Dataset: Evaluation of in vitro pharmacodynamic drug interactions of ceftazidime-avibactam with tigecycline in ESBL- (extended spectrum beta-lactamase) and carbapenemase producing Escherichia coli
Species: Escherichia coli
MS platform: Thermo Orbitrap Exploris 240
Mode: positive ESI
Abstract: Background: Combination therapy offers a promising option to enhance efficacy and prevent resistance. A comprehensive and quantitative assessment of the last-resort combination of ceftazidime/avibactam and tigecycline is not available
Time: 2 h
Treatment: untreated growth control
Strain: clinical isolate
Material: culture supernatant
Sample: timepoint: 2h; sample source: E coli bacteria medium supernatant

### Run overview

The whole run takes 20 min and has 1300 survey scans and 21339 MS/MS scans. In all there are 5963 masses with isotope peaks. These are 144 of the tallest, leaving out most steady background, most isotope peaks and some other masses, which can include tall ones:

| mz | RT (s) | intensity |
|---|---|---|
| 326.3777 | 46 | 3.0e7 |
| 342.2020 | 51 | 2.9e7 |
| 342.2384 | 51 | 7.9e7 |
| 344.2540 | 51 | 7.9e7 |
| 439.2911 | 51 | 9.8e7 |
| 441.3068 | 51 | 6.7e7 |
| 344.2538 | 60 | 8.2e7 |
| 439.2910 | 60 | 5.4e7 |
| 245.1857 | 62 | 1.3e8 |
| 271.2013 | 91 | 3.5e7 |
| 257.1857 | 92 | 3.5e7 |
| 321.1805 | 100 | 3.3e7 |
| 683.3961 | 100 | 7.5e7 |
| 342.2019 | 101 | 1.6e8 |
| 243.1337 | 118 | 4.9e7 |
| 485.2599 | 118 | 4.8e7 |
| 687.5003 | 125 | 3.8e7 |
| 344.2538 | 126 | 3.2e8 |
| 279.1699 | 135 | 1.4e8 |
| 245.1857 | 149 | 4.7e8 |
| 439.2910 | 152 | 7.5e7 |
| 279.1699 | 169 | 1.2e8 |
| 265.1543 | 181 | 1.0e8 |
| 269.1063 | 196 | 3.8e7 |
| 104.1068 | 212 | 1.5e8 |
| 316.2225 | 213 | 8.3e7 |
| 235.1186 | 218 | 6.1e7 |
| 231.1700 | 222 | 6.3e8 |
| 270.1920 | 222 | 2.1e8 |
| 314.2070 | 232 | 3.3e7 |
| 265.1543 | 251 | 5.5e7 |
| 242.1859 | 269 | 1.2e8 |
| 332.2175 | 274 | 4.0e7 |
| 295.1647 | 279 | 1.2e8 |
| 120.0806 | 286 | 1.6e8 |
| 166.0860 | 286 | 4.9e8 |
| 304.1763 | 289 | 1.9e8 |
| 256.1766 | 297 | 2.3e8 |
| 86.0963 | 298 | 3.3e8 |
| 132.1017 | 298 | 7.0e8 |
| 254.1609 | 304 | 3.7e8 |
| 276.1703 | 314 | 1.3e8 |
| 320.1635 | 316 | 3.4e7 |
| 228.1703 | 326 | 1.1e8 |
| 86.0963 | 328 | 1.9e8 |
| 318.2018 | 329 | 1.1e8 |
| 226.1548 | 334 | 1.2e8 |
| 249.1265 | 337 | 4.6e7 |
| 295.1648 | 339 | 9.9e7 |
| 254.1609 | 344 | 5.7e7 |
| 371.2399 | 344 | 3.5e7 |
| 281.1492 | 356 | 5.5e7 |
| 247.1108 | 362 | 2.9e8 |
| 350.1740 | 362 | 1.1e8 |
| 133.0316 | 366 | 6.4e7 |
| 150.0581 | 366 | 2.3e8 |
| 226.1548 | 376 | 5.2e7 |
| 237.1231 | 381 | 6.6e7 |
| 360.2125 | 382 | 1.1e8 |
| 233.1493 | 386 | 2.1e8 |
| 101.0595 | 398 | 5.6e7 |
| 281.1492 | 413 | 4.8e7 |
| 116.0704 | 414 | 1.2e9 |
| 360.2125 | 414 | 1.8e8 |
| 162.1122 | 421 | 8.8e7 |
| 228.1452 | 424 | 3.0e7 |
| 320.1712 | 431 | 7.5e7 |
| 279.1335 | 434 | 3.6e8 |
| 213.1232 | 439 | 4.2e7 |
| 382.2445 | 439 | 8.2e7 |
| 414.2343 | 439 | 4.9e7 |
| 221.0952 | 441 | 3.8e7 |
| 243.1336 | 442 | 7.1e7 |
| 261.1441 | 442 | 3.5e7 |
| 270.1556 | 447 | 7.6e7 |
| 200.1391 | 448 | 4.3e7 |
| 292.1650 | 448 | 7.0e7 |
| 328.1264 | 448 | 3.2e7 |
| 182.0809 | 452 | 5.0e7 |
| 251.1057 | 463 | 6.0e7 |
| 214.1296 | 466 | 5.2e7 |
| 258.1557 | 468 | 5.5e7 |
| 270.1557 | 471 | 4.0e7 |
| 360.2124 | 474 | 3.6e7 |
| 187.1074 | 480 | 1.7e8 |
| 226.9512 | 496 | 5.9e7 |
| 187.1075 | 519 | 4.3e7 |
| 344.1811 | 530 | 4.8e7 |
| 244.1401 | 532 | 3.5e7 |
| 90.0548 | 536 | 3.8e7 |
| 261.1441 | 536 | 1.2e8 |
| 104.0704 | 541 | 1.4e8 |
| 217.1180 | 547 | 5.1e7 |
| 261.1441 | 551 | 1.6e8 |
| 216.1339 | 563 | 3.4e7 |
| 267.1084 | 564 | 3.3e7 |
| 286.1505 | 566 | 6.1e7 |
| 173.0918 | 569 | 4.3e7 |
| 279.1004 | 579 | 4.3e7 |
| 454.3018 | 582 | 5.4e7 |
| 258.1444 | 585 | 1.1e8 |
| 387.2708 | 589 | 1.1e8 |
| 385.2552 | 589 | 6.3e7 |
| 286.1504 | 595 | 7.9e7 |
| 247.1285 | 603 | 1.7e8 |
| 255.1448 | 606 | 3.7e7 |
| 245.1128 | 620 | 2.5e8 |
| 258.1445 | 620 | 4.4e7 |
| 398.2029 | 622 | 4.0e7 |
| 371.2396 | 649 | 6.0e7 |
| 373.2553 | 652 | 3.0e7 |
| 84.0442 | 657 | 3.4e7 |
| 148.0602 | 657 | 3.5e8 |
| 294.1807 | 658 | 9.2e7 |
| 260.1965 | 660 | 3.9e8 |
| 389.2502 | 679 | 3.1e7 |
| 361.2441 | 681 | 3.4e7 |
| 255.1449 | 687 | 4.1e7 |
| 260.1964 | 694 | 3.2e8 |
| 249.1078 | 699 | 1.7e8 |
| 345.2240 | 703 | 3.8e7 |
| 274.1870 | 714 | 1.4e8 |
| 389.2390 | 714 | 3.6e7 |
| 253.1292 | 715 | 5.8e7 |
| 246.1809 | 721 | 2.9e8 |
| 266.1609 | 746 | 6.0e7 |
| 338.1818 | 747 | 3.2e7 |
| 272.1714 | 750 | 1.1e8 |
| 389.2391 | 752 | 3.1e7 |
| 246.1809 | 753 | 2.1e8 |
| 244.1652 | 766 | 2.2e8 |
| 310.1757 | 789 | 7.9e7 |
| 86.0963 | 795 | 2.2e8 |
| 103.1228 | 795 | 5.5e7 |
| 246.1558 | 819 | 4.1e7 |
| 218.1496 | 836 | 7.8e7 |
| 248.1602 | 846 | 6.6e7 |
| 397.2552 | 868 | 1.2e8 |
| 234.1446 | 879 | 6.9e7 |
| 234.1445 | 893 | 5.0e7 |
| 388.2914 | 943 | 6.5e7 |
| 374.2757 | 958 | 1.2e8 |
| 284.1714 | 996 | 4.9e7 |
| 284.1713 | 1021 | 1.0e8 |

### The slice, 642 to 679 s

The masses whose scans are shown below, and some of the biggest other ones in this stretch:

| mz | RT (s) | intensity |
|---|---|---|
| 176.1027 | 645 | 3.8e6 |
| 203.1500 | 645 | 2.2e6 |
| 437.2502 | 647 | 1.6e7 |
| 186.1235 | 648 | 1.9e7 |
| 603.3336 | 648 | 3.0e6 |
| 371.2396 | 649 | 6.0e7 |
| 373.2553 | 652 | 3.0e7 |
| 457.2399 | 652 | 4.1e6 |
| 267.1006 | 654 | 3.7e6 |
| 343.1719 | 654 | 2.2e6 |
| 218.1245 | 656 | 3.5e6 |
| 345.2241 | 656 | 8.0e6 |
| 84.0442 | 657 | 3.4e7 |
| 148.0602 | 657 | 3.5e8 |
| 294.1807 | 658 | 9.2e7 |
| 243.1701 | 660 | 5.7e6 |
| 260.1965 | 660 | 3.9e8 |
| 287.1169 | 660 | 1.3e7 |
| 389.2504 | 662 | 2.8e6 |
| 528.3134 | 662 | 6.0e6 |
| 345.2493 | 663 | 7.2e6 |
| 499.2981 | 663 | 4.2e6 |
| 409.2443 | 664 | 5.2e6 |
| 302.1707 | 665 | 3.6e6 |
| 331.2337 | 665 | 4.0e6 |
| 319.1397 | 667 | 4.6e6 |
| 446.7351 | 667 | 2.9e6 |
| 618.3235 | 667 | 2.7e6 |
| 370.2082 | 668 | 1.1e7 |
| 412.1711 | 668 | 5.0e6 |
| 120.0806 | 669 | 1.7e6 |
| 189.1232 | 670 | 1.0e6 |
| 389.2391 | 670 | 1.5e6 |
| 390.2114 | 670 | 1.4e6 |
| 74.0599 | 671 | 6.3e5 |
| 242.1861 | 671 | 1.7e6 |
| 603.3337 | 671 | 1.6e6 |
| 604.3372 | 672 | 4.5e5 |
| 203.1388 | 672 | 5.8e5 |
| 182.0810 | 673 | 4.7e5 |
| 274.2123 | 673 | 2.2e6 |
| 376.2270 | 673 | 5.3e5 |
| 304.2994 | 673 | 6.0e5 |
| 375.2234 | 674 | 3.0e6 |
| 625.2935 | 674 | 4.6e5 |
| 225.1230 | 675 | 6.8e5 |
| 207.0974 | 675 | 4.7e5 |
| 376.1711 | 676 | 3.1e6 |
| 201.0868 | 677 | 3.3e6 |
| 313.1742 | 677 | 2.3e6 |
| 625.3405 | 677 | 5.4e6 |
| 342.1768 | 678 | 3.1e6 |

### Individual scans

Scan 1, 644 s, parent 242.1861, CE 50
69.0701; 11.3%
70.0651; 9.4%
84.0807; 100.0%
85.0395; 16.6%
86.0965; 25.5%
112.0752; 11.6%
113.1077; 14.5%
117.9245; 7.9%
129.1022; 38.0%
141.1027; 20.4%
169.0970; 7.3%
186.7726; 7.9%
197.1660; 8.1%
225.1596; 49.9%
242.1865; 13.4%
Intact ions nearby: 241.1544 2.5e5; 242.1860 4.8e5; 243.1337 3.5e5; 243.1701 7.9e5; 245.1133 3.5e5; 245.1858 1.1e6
C12H24N3O2+; most likely C12H23N3O2 as [M+H]+. No structure assigned.
Peaks:
m/z 69.0701 C5H9+
m/z 70.0651 C4H8N+
m/z 84.0807 C5H10N+
m/z 85.0395 C3H5N2O+
m/z 86.0965 C5H12N+
m/z 112.0752 C6H10NO+
m/z 113.1077 C6H13N2+
m/z 129.1022 C6H13N2O+
m/z 141.1027 C7H13N2O+
m/z 169.0970 C8H13N2O2+ loss of C4H11N
m/z 225.1596 C12H21N2O2+ loss of NH3
m/z 242.1865 precursor
Candidates for C12H23N3O2 [M+H]+, with the chance of each:
0.24 3-(4-aminobutyl)-6-(2-methylpropyl)piperazine-2,5-dione, CC(C)CC1NC(=O)C(CCCCN)NC1=O
0.04 3-(4-aminobutyl)-6-[(2S)-butan-2-yl]piperazine-2,5-dione, CCC(C)C1NC(=O)C(CCCCN)NC1=O (in silico)
0.72 not listed

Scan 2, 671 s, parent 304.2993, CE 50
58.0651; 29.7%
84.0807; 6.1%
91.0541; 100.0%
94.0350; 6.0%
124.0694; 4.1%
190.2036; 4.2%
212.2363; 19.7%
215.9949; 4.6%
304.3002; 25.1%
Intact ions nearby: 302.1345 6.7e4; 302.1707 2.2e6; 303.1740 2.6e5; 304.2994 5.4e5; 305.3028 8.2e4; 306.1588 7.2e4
[M]+ of C21H38N: Benzododecinium, CCCCCCCCCCCC[N+](C)(C)Cc1ccccc1, or an isomer much like it. Class: Benzene and substituted derivatives.
Peaks:
m/z 58.0651 C3H8N+
m/z 84.0807 C5H10N+
m/z 91.0541 C7H7+
m/z 212.2363 C14H30N+ loss of C7H8
m/z 304.3002 precursor

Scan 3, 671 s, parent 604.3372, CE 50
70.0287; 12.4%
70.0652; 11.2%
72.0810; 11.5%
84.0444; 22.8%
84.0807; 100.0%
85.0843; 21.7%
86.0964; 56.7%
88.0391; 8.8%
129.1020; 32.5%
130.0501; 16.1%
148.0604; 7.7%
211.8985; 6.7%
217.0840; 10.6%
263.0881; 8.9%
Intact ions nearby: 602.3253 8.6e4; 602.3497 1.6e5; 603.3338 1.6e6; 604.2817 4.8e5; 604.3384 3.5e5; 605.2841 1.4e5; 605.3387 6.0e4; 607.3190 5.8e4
The ion is C26H47N6O10+. The selected precursor is its M+1 isotope peak. The spectrum may be mixed.

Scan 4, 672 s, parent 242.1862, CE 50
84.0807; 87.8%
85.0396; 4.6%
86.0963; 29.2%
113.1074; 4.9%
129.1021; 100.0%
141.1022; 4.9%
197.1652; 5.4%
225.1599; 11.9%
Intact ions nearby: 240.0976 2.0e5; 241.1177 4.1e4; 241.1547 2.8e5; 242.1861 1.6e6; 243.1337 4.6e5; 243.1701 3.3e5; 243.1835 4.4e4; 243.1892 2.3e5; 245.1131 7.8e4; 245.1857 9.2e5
C12H24N3O2+; most likely C12H23N3O2 as [M+H]+. No structure assigned.
Peaks:
m/z 84.0807 C5H10N+
m/z 85.0396 C3H5N2O+
m/z 86.0963 C5H12N+
m/z 113.1074 C6H13N2+
m/z 129.1021 C6H13N2O+
m/z 141.1022 C7H13N2O+
m/z 197.1652 C11H21N2O+ loss of CH3NO
m/z 225.1599 C12H21N2O2+ loss of NH3
Candidates for C12H23N3O2 [M+H]+, with the chance of each:
0.24 3-(4-aminobutyl)-6-(2-methylpropyl)piperazine-2,5-dione, CC(C)CC1NC(=O)C(CCCCN)NC1=O
0.04 3-(4-aminobutyl)-6-[(2S)-butan-2-yl]piperazine-2,5-dione, CCC(C)C1NC(=O)C(CCCCN)NC1=O (in silico)
0.72 not listed

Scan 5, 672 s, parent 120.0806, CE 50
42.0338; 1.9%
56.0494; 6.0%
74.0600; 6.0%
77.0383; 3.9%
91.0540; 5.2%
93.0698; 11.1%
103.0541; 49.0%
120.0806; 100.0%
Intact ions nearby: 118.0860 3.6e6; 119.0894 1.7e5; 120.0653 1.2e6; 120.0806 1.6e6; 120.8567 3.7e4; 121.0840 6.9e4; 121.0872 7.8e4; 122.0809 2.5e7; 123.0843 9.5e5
The ion is C8H10N+. Possibly formed in the source.
Peaks:
m/z 56.0494 C3H6N+ loss of C5H4
m/z 77.0383 C6H5+ loss of C2H5N
m/z 91.0540 C7H7+ loss of CH3N
m/z 93.0698 C7H9+ loss of HCN
m/z 103.0541 C8H7+ loss of NH3
m/z 120.0806 precursor

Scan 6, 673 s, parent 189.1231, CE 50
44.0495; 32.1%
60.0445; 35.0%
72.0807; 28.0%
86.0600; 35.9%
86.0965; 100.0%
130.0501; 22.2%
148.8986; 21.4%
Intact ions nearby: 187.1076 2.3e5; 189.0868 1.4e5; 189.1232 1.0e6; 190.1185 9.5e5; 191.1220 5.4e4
The ion is C8H17N2O3+. Class: Carboxylic acids and derivatives. Possibly formed in the source.
Peaks:
m/z 44.0495 C2H6N+
m/z 60.0445 C2H6NO+
m/z 72.0807 C4H10N+
m/z 86.0600 C4H8NO+
m/z 86.0965 C5H12N+
m/z 130.0501 C5H8NO3+ loss of C3H9N

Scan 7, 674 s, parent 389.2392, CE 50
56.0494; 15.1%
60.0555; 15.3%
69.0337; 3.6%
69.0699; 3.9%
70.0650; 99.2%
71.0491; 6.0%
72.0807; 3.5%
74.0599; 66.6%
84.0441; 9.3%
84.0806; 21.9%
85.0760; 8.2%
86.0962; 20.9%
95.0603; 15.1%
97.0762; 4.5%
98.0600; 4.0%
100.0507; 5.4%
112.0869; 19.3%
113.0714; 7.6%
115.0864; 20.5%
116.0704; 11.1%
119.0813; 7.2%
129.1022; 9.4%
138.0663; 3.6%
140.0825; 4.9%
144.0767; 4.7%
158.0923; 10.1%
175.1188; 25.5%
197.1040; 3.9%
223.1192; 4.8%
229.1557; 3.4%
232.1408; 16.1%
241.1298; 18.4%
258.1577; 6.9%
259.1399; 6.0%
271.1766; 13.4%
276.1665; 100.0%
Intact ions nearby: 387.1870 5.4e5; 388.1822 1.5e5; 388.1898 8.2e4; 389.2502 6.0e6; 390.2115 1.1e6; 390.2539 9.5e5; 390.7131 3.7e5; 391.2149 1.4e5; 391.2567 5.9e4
C17H33N4O6+; most likely C17H32N4O6 as [M+H]+. No structure assigned. Class: Polypeptides. A better scan would help confirm this. The spectrum may be mixed.
Peaks:
m/z 56.0494 C3H6N+
m/z 70.0650 C4H8N+
m/z 71.0491 C4H7O+
m/z 74.0599 C3H8NO+
m/z 84.0441 C4H6NO+
m/z 84.0806 C5H10N+
m/z 85.0760 C4H9N2+
m/z 86.0962 C5H12N+
m/z 95.0603 C5H7N2+
m/z 97.0762 C5H9N2+
m/z 100.0507 C3H6N3O+
m/z 112.0869 C5H10N3+
m/z 113.0714 C5H9N2O+
m/z 115.0864 C5H11N2O+
m/z 116.0704 C5H10NO2+
m/z 119.0813 C4H11N2O2+
m/z 129.1022 C6H13N2O+
m/z 140.0825 C6H10N3O+
m/z 144.0767 C5H10N3O2+
m/z 158.0923 C6H12N3O2+
m/z 175.1188 C6H15N4O2+
m/z 241.1298 C10H17N4O3+
m/z 259.1399 C10H19N4O4+
m/z 271.1766 C12H23N4O3+
Candidates for C17H32N4O6 [M+H]+, with the chance of each:
0.27 Lys-Ile-Glu, CCC(C)C(NC(=O)C(N)CCCCN)C(=O)NC(CCC(=O)O)C(=O)O
0.10 Lys-Leu-Glu, CC(C)CC(NC(=O)C(N)CCCCN)C(=O)NC(CCC(=O)O)C(=O)O
0.63 not listed

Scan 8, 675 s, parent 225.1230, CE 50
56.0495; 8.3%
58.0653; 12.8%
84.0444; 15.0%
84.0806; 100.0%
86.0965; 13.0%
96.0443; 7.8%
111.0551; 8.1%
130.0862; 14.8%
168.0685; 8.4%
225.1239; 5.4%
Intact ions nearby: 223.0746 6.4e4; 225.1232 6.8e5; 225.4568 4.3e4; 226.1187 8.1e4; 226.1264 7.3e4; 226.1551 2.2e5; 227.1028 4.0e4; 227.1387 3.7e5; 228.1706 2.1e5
The ion is C11H17N2O3+. Class: Carboxylic acids and derivatives. Possibly formed in the source.
Peaks:
m/z 56.0495 C3H6N+
m/z 58.0653 C3H8N+
m/z 84.0444 C4H6NO+
m/z 84.0806 C5H10N+
m/z 86.0965 C5H12N+
m/z 96.0443 C5H6NO+
m/z 111.0551 C5H7N2O+
m/z 130.0862 C6H12NO2+ loss of C5H5NO
m/z 225.1239 precursor

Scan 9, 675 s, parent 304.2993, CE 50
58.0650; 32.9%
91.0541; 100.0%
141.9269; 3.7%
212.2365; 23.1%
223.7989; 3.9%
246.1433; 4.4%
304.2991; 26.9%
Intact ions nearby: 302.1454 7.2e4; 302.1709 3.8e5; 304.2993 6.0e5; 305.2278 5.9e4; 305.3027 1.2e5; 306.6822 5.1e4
The ion is C21H38N+. Class: Benzene and substituted derivatives.
Peaks:
m/z 58.0650 C3H8N+
m/z 91.0541 C7H7+
m/z 212.2365 C14H30N+ loss of C7H8
m/z 304.2991 precursor

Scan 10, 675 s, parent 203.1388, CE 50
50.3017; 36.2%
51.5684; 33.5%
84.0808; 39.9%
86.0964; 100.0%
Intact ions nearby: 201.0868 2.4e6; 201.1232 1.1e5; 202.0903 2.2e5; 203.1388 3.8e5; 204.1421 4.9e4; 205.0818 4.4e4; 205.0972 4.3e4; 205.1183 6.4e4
C9H19N2O3+; most likely C9H18N2O3 as [M+H]+. No structure assigned. A better scan would help confirm this.
Peaks:
m/z 84.0808 C5H10N+
m/z 86.0964 C5H12N+
Candidates for C9H18N2O3 [M+H]+, with the chance of each:
0.31 H-ile-ala-oh, CCC(C)C(N)C(=O)NC(C)C(=O)O
0.69 not listed

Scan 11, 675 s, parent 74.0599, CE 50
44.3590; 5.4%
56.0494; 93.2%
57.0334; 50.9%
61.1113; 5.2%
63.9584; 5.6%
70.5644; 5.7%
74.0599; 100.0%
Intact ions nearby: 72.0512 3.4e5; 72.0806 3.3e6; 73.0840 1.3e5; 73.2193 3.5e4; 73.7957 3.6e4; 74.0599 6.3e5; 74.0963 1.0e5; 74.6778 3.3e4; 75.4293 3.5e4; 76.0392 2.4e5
C3H8NO+; most likely C3H7NO as [M+H]+. No structure assigned.
Peaks:
m/z 56.0494 C3H6N+ loss of H2O
m/z 57.0334 C3H5O+ loss of NH3
m/z 74.0599 precursor
Candidates for C3H7NO [M+H]+, with the chance of each:
0.28 2-aminoprop-2-en-1-ol, C=C(N)CO
0.13 Propanamide, CCC(N)=O
0.10 Aminoacetone, CC(=O)CN
0.08 N-Methylacetamide, CNC(C)=O
0.03 1-(methylideneamino)ethanol, C=NC(C)O
0.38 not listed

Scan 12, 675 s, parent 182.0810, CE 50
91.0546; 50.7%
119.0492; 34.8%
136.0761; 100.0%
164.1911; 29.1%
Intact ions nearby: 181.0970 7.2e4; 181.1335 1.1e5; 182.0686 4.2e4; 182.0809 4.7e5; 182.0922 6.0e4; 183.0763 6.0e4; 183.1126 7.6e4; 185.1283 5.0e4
[M+H]+ of C9H11NO3; a weak lead is Tyrosine, NC(Cc1ccc(O)cc1)C(=O)O or something close to it.
Peaks:
m/z 91.0546 C7H7+ loss of C2H5NO3
m/z 119.0492 C8H7O+ loss of CH5NO2
m/z 136.0761 C8H10NO+ loss of CH2O2

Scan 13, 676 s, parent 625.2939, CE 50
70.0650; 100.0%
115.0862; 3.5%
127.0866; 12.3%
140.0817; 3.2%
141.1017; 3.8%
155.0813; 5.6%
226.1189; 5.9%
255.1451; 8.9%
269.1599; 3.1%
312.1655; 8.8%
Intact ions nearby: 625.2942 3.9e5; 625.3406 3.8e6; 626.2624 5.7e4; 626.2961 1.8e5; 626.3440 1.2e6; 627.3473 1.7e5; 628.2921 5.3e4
Small ions: 155.0813 C7H11N2O2+, 127.0866 C6H11N2O+, 70.0650 C4H8N+. Possible markers: 70.0650 (proline immonium). The spectrum may be mixed.

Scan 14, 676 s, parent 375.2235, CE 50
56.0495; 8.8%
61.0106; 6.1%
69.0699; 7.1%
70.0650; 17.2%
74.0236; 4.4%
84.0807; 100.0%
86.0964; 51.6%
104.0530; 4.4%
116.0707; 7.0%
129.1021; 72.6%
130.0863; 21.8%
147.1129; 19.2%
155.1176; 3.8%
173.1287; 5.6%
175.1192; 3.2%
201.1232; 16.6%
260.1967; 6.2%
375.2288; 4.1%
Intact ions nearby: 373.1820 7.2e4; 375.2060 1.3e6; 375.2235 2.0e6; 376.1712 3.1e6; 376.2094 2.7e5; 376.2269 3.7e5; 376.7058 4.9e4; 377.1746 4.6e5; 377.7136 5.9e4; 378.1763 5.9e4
C16H31N4O6+; most likely C16H30N4O6 as [M+H]+. No structure assigned.
Peaks:
m/z 56.0495 C3H6N+
m/z 69.0699 C5H9+
m/z 70.0650 C4H8N+
m/z 74.0236 C2H4NO2+
m/z 84.0807 C5H10N+
m/z 86.0964 C5H12N+
m/z 116.0707 C5H10NO2+
m/z 129.1021 C6H13N2O+
m/z 130.0863 C6H12NO2+
m/z 147.1129 C6H15N2O2+
m/z 173.1287 C8H17N2O2+
m/z 201.1232 C9H17N2O3+
m/z 260.1967 C12H26N3O3+
Candidates for C16H30N4O6 [M+H]+, with the chance of each:
0.10 aspartylleucyllysine, CC(C)CC(NC(=O)C(N)CC(=O)O)C(=O)NC(CCCCN)C(=O)O
0.09 aspartylisoleucyllysine, CCC(C)C(NC(=O)C(N)CC(=O)O)C(=O)NC(CCCCN)C(=O)O
0.81 not listed

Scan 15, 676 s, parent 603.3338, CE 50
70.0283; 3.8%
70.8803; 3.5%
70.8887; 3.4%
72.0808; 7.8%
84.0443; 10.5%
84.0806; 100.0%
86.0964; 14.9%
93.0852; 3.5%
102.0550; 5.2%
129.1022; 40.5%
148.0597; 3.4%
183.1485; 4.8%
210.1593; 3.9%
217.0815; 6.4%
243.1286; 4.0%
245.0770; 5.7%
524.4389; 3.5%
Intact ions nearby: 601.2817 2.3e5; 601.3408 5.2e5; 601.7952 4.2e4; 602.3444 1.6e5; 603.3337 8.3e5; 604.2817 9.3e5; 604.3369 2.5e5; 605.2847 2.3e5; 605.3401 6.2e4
C26H47N6O10+; most likely C26H46N6O10 as [M+H]+. No structure assigned.
Peaks:
m/z 72.0808 C4H10N+
m/z 84.0443 C4H6NO+
m/z 84.0806 C5H10N+
m/z 86.0964 C5H12N+
m/z 102.0550 C4H8NO2+
m/z 129.1022 C6H13N2O+
m/z 183.1485 C10H19N2O+
m/z 217.0815 C8H13N2O5+

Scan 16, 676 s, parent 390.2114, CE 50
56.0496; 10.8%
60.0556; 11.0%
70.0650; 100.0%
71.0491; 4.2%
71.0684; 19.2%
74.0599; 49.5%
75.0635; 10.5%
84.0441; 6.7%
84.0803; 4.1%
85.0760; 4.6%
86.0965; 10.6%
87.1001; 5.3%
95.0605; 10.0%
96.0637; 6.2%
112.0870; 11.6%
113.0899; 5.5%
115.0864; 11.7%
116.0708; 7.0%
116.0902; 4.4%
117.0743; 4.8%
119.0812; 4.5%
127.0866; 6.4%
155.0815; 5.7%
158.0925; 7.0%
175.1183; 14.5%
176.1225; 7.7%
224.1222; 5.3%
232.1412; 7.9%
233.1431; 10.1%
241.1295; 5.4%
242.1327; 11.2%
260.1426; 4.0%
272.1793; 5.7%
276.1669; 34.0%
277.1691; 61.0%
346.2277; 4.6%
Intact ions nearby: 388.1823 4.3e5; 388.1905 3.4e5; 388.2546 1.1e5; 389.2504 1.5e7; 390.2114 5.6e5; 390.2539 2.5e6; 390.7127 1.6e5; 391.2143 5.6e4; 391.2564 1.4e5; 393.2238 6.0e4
Small ions: 158.0925 C6H12N3O2+, 155.0815 C7H11N2O2+, 127.0866 C6H11N2O+, 116.0708 C5H10NO2+, 115.0864 C5H11N2O+, 112.0870 C5H10N3+, 95.0605 C5H7N2+, 86.0965 C5H12N+, 84.0441 C4H6NO+, 74.0599 C3H8NO+, 70.0650 C4H8N+, 56.0496 C3H6N+. Possible markers: 70.0650 (proline immonium). The spectrum may be mixed.

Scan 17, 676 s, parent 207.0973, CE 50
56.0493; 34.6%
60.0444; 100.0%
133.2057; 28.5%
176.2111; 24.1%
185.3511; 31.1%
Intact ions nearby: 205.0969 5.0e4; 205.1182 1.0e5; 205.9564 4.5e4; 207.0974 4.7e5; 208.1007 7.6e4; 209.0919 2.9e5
The ion is C7H15N2O5+. Class: Carboxylic acids and derivatives.
Peaks:
m/z 56.0493 C3H6N+
m/z 60.0444 C2H6NO+
Candidates for C7H14N2O5 [M+H]+, with the chance of each:
0.15 Serinylthreonine, CC(O)C(NC(=O)C(N)CO)C(=O)O
0.05 2-amino-3-[(2S)-2-amino-3-hydroxypropanoyl]oxybutanoic acid, CC(OC(=O)C(N)CO)C(N)C(=O)O
0.80 not listed

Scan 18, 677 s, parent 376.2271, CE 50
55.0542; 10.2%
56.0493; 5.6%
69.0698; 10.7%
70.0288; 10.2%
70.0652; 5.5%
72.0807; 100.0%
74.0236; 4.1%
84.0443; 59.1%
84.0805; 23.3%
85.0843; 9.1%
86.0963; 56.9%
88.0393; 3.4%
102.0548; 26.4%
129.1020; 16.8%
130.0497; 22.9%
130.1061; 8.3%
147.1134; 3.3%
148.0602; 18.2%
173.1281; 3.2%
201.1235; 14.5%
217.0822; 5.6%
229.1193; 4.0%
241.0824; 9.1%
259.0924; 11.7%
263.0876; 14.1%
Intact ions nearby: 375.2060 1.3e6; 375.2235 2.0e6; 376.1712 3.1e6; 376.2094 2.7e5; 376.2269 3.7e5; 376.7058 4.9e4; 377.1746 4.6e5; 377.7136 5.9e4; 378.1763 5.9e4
[M+H]+ of C16H30N4O6; a weak lead is aspartylisoleucyllysine, CCC(C)C(NC(=O)C(N)CC(=O)O)C(=O)NC(CCCCN)C(=O)O or something close to it. The selected precursor is its M+1 isotope peak. The spectrum may be mixed.

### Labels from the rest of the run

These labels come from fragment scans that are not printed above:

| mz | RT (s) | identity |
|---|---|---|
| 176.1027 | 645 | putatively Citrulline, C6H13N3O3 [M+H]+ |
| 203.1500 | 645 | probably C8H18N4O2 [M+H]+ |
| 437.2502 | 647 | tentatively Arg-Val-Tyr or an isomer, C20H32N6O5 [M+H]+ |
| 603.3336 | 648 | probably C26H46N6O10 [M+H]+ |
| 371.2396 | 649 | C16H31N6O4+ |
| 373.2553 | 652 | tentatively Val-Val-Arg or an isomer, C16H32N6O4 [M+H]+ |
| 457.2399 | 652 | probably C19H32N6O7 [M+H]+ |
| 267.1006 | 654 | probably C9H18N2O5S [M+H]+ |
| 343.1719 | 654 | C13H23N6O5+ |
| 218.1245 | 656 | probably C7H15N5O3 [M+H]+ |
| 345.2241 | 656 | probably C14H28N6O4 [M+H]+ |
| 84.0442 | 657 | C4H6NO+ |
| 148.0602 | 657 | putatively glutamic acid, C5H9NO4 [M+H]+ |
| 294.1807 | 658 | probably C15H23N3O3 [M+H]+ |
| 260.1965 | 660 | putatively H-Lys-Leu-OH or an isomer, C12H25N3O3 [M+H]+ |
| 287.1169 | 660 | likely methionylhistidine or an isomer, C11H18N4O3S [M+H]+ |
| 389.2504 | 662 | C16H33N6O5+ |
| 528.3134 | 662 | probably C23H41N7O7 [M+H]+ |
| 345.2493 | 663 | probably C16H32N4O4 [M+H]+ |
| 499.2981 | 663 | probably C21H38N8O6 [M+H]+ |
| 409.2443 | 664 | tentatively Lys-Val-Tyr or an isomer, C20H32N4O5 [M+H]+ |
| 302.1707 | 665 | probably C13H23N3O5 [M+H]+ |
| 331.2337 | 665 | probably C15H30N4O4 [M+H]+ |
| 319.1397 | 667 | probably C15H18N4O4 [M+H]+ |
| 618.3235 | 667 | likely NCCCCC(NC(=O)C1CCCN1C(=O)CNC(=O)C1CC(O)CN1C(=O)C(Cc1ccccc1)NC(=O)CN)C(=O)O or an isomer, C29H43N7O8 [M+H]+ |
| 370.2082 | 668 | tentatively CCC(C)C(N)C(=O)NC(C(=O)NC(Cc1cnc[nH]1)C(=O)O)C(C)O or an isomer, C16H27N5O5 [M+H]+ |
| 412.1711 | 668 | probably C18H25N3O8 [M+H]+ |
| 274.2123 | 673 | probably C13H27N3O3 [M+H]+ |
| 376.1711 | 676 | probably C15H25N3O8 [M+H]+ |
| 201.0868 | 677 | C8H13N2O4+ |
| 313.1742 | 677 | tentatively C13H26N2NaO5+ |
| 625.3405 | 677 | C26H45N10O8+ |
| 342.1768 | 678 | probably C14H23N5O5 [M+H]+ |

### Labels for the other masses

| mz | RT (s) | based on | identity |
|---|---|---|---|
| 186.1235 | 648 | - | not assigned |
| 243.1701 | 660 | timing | probably [M+H-NH3]+ of the molecule that gives 260.1965 (putatively H-Lys-Leu-OH or an isomer) |
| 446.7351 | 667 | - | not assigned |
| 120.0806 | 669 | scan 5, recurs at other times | C8H10N+ (perhaps background, or a peak's tail) |
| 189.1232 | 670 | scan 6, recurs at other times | C8H17N2O3+ (perhaps background, or a peak's tail) |
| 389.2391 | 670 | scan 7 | probably C17H32N4O6 [M+H]+ (the spectrum may be mixed) |
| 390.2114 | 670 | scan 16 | not assigned |
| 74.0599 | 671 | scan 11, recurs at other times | probably C3H7NO [M+H]+ (perhaps background, or a peak's tail) |
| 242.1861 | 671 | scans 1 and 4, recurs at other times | probably C12H23N3O2 [M+H]+ (perhaps background, or a peak's tail) |
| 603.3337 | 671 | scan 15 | probably C26H46N6O10 [M+H]+ |
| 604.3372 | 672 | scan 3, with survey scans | probably an isotope peak of 603.3337 |
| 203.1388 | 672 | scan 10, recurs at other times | probably C9H18N2O3 [M+H]+ (perhaps background, or a peak's tail) |
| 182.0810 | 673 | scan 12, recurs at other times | tentatively Tyrosine or an isomer, C9H11NO3 [M+H]+ (perhaps background, or a peak's tail) |
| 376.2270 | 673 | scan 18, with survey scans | probably an isotope peak of 375.2234 |
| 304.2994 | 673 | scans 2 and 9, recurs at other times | Benzododecinium or an isomer, C21H38N [M]+, usually a lab contaminant (perhaps background, or a peak's tail) |
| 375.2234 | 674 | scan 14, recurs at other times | probably C16H30N4O6 [M+H]+ (perhaps background, or a peak's tail) |
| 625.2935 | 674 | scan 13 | not assigned |
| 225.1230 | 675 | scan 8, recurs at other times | C11H17N2O3+ (perhaps background, or a peak's tail) |
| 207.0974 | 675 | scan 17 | C7H15N2O5+ |

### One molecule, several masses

- At 660 s, 2 masses probably come from one molecule, putatively H-Lys-Leu-OH or an isomer (C12H25N3O3): 260.1965 [M+H]+ and 243.1701 [M+H-NH3]+.